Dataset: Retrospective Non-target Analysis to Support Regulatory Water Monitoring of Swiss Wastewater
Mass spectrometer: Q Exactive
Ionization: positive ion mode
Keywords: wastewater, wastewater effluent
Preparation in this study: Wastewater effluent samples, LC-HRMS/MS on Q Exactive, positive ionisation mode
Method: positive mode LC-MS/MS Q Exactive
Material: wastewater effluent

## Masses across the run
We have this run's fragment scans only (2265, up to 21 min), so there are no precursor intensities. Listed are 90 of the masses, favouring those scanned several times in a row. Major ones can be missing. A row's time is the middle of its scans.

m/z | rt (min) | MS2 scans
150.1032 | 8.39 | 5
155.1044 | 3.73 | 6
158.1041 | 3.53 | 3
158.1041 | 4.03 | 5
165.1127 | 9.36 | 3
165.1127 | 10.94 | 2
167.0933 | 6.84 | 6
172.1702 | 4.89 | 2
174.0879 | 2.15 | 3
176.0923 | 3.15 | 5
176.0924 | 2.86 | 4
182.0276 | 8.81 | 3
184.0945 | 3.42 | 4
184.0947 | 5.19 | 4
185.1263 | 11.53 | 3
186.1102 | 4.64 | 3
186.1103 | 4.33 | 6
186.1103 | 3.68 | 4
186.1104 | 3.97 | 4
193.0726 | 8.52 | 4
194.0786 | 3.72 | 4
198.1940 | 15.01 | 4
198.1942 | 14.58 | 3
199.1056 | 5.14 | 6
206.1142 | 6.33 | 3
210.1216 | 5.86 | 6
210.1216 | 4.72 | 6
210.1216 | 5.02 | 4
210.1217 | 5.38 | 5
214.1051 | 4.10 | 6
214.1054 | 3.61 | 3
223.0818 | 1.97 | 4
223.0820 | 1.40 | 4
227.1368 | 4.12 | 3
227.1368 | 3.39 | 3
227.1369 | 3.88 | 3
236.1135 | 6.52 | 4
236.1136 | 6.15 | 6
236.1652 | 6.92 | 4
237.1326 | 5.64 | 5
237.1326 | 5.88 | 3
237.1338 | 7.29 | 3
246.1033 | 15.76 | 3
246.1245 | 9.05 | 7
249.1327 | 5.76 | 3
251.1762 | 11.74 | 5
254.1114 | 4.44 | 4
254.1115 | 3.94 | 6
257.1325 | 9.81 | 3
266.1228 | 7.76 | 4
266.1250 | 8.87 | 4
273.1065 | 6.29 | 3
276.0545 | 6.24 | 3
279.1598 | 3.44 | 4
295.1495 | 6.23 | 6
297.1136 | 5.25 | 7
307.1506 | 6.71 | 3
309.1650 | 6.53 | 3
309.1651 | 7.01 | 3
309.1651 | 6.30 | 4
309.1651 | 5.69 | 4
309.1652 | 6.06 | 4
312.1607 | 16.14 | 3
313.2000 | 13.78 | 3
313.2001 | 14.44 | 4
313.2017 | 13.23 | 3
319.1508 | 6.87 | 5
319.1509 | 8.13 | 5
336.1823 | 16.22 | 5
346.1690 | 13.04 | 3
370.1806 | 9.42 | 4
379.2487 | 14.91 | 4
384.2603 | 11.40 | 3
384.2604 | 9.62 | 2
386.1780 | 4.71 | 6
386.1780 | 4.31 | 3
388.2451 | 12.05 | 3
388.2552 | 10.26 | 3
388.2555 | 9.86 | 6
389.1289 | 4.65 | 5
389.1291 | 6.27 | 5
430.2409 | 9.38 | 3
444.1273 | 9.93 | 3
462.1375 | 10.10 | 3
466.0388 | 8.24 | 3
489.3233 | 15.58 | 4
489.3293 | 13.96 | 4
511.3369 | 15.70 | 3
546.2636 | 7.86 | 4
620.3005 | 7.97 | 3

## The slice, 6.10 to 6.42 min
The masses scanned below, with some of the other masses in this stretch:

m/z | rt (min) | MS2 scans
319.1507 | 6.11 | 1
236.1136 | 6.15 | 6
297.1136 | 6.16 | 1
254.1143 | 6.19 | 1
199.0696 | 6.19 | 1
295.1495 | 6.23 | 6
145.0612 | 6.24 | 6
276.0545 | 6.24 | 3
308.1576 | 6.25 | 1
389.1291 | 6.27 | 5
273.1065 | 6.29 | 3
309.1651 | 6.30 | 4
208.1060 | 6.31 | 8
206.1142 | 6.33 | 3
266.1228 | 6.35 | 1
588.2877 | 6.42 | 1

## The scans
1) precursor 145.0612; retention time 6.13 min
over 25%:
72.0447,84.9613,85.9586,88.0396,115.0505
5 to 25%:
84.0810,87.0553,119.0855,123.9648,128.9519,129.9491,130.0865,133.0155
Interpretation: Best ion formula, uncertain: C5H9N2O3+. Confidence 0.69.
Annotated peaks:
- 115.0505 = C4H7N2O2+ loss of CH2O
- 88.0396 = C3H6NO2+ loss of C2H3NO
- 87.0553 = C3H7N2O+ loss of C2H2O2
- 72.0447 = C3H6NO+ loss of C2H3NO2

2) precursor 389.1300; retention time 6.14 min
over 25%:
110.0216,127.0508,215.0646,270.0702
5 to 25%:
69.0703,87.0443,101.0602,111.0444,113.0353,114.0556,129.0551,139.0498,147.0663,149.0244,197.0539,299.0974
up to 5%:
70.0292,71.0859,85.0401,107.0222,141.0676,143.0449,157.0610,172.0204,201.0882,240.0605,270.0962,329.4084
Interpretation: By mass alone: 129.0551 C6H9O3+, 127.0508 C5H7N2O2+, 114.0556 C5H8NO2+, 113.0353 C4H5N2O2+, 111.0444 C6H7O2+, 101.0602 C5H9O2+, 87.0443 C4H7O2+, 69.0703 C5H9+. No formula scored well. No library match.

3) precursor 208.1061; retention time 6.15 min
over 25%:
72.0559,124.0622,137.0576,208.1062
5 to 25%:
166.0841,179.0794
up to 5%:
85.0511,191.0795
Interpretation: By mass alone: 72.0559 C2H6N3+. Ranked ion formulas (unconfirmed): C8H15N3NaO2+ 0.14. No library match.

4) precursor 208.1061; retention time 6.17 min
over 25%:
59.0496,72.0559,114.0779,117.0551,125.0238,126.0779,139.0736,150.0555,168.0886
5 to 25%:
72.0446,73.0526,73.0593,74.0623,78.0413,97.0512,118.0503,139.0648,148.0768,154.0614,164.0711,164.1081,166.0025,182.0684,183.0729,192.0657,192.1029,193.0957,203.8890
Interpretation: By mass alone: 168.0886 C6H10N5O+, 72.0559 C2H6N3+, 72.0446 C3H6NO+, 59.0496 C3H7O+. No formula scored well. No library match.

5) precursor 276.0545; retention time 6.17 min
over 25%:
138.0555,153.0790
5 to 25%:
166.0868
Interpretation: Ion C10H14NO6S+, likely [M+H]+ of C10H13NO6S; structure open. Confidence 0.79.
Annotated peaks:
- 166.0868 = C9H12NO2+ loss of CH2O4S
- 153.0790 = C8H11NO2+•
- 138.0555 = C7H8NO2+ loss of C3H6O4S

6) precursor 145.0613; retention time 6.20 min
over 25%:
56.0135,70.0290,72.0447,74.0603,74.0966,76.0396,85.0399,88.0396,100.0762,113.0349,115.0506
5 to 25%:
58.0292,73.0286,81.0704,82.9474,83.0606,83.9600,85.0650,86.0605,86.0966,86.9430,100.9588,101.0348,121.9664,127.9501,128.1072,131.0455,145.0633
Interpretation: Ion C5H9N2O3+, likely [M+H]+ of C5H8N2O3; structure open. Confidence 0.84.
Annotated peaks:
- 131.0455 = C4H7N2O3+ loss of CH2
- 115.0506 = C4H7N2O2+ loss of CH2O
- 113.0349 = C4H5N2O2+ loss of CH4O
- 101.0348 = C3H5N2O2+ loss of C2H4O
- 88.0396 = C3H6NO2+ loss of C2H3NO
- 86.0605 = C4H8NO+ loss of CHNO2
- 85.0399 = C3H5N2O+ loss of C2H4O2
- 83.0606 = C4H7N2+ loss of CH2O3
- 76.0396 = C2H6NO2+ loss of C3H3NO
- 74.0603 = C3H8NO+ loss of C2HNO2
- 73.0286 = C3H5O2+ loss of C2H4N2O
- 72.0447 = C3H6NO+ loss of C2H3NO2
- 70.0290 = C3H4NO+ loss of C2H5NO2
- 58.0292 = C2H4NO+ loss of C3H5NO2
- 56.0135 = C2H2NO+ loss of C3H7NO2

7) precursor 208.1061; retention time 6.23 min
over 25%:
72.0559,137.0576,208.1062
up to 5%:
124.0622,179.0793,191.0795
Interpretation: By mass alone: 72.0559 C2H6N3+. Ranked ion formulas (unconfirmed): C8H15N3NaO2+ 0.27. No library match.

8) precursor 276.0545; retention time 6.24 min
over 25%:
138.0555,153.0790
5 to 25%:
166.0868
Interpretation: Ion C10H14NO6S+, likely [M+H]+ of C10H13NO6S; structure open. Confidence 0.79.
Annotated peaks:
- 166.0868 = C9H12NO2+ loss of CH2O4S
- 153.0790 = C8H11NO2+•
- 138.0555 = C7H8NO2+ loss of C3H6O4S

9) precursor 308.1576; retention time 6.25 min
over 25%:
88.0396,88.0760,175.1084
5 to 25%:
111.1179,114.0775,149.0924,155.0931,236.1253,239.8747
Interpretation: Ranked ion formulas (unconfirmed): C10H22N5O6+ 0.66. The first would be C10H21N5O6 as [M+H]+. Under C10H22N5O6+: assigned ions: 236.1253 C8H18N3O5+, 175.1084 C7H15N2O3+, 155.0931 C6H11N4O+, 149.0924 C5H13N2O3+, 88.0760 C4H10NO+, 88.0396 C3H6NO2+. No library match.

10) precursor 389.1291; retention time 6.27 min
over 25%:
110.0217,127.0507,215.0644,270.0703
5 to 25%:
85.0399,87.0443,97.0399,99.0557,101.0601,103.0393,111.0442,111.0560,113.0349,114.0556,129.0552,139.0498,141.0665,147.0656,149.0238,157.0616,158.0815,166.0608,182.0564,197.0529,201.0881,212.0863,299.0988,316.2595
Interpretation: Ranked ion formulas (unconfirmed): C18H21N4O4S+ 0.72. The first would be C18H20N4O4S as [M+H]+. Under C18H21N4O4S+: fragments: 270.0703 C14H12N3OS+, 215.0644 C12H11N2S+, 212.0863 C9H14N3OS+, 201.0881 C8H13N2O4+, 182.0564 C7H8N3O3+, 166.0608 C7H8N3O2+, 158.0815 C7H12NO3+, 157.0616 C6H9N2O3+, 149.0238 C8H5O3+, 147.0656 C6H11O4+, 141.0665 C6H9N2O2+, 139.0498 C6H7N2O2+, 127.0507 C5H7N2O2+, 114.0556 C5H8NO2+, 113.0349 C4H5N2O2+, 111.0560 C5H7N2O+, 111.0442 C6H7O2+, 103.0393 C4H7O3+, 101.0601 C5H9O2+, 99.0557 C4H7N2O+, 97.0399 C4H5N2O+, 87.0443 C4H7O2+, 85.0399 C3H5N2O+. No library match.

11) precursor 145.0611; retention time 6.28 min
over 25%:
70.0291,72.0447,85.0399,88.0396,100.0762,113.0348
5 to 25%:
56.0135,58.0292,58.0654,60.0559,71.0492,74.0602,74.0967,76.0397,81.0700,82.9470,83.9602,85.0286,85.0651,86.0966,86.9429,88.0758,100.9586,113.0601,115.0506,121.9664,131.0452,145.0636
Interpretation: Ion C5H9N2O3+, likely [M+H]+ of C5H8N2O3; structure open. Confidence 0.84.
Annotated peaks:
- 131.0452 = C4H7N2O3+ loss of CH2
- 115.0506 = C4H7N2O2+ loss of CH2O
- 113.0348 = C4H5N2O2+ loss of CH4O
- 88.0396 = C3H6NO2+ loss of C2H3NO
- 85.0399 = C3H5N2O+ loss of C2H4O2
- 85.0286 = C4H5O2+ loss of CH4N2O
- 76.0397 = C2H6NO2+ loss of C3H3NO
- 74.0602 = C3H8NO+ loss of C2HNO2
- 72.0447 = C3H6NO+ loss of C2H3NO2
- 71.0492 = C4H7O+ loss of CH2N2O2
- 70.0291 = C3H4NO+ loss of C2H5NO2
- 58.0654 = C3H8N+ loss of C2HNO3
- 58.0292 = C2H4NO+ loss of C3H5NO2
- 56.0135 = C2H2NO+ loss of C3H7NO2

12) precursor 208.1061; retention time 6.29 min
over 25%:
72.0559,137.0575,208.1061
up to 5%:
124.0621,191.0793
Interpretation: By mass alone: 72.0559 C2H6N3+. Ranked ion formulas (unconfirmed): C8H15N3NaO2+ 0.29. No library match.

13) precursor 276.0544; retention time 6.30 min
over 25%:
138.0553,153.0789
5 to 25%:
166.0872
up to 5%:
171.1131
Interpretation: Ion C10H14NO6S+, likely [M+H]+ of C10H13NO6S; structure open. Confidence 0.79.
Annotated peaks:
- 166.0872 = C9H12NO2+ loss of CH2O4S
- 153.0789 = C8H11NO2+•
- 138.0553 = C7H8NO2+ loss of C3H6O4S

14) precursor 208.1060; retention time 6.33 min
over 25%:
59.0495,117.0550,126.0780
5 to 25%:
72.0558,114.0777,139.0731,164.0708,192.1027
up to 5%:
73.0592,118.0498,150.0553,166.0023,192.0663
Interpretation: By mass alone: 72.0558 C2H6N3+, 59.0495 C3H7O+. No formula scored well. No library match.

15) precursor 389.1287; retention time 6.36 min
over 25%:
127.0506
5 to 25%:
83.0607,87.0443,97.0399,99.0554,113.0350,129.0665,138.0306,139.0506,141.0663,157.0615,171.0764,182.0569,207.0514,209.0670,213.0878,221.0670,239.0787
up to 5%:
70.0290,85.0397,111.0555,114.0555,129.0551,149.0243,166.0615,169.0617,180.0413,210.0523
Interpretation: Ranked ion formulas (unconfirmed): C18H21N4O4S+ 0.66. The first would be C18H20N4O4S as [M+H]+. Under C18H21N4O4S+: assigned ions: 239.0787 C9H11N4O4+, 221.0670 C9H9N4O3+, 213.0878 C9H13N2O4+, 210.0523 C8H8N3O4+, 209.0670 C8H9N4O3+, 207.0514 C8H7N4O3+, 182.0569 C7H8N3O3+, 180.0413 C7H6N3O3+, 171.0764 C7H11N2O3+, 169.0617 C7H9N2O3+, 157.0615 C6H9N2O3+, 141.0663 C6H9N2O2+, 139.0506 C6H7N2O2+, 138.0306 C5H4N3O2+, 129.0665 C5H9N2O2+, 127.0506 C5H7N2O2+, 114.0555 C5H8NO2+, 113.0350 C4H5N2O2+, 111.0555 C5H7N2O+, 99.0554 C4H7N2O+, 97.0399 C4H5N2O+, 87.0443 C4H7O2+, 83.0607 C4H7N2+, 70.0290 C3H4NO+. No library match.

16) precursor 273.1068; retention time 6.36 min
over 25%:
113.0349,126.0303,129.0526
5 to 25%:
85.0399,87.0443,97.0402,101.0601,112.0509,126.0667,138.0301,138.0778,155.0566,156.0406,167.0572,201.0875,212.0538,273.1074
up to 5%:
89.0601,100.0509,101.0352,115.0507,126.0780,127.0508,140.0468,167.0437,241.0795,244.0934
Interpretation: Ion C9H18N2NaO6+, likely [M+Na]+ of C9H18N2O6; structure open. Confidence 0.89. Likely class: Carboxylic acids and derivatives. This scan alone may not settle the call.
Annotated peaks:
- 273.1074 = C9H18N2NaO6+ (precursor)
- 241.0795 = C8H14N2NaO5+ loss of CH4O
- 212.0538 = C7H11NNaO5+ loss of C2H7NO
- 201.0875 = C8H13N2O4+
- 129.0526 = C4H10NaO3+ loss of C5H8N2O3
- 113.0349 = C4H5N2O2+
- 101.0601 = C5H9O2+ loss of C4H9N2NaO4
- 101.0352 = C3H5N2O2+ loss of C6H13NaO4
- 97.0402 = C4H5N2O+
- 89.0601 = C4H9O2+ loss of C5H9N2NaO4
- 87.0443 = C4H7O2+ loss of C5H11N2NaO4
- 85.0399 = C3H5N2O+ loss of C6H13NaO5

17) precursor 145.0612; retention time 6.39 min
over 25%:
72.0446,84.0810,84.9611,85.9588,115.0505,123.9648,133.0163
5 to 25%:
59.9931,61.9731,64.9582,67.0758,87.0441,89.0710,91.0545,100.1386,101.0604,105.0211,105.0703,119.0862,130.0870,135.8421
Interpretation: Best ion formula, uncertain: C5H9N2O3+. Some main peaks are unassigned, so the spectrum may be mixed.

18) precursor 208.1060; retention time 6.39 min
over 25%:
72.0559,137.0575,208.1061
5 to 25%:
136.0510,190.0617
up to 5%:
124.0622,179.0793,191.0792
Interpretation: By mass alone: 72.0559 C2H6N3+. Ranked ion formulas (unconfirmed): C8H15N3NaO2+ 0.18. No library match.

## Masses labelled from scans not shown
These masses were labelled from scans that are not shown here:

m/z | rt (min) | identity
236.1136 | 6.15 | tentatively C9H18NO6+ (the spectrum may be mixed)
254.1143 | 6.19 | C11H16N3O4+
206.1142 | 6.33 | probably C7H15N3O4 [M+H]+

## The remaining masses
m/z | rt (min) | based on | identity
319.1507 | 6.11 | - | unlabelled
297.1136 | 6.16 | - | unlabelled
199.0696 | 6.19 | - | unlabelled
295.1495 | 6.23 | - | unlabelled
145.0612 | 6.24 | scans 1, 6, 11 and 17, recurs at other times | probably C5H8N2O3 [M+H]+ (perhaps background, or a peak's tail)
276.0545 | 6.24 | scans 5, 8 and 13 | probably C10H13NO6S [M+H]+
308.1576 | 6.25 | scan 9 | unlabelled
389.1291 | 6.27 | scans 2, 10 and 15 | unlabelled
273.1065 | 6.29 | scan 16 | probably C9H18N2O6 [M+Na]+
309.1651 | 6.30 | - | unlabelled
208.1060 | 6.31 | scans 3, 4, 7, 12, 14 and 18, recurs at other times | unlabelled (perhaps background, or a peak's tail)
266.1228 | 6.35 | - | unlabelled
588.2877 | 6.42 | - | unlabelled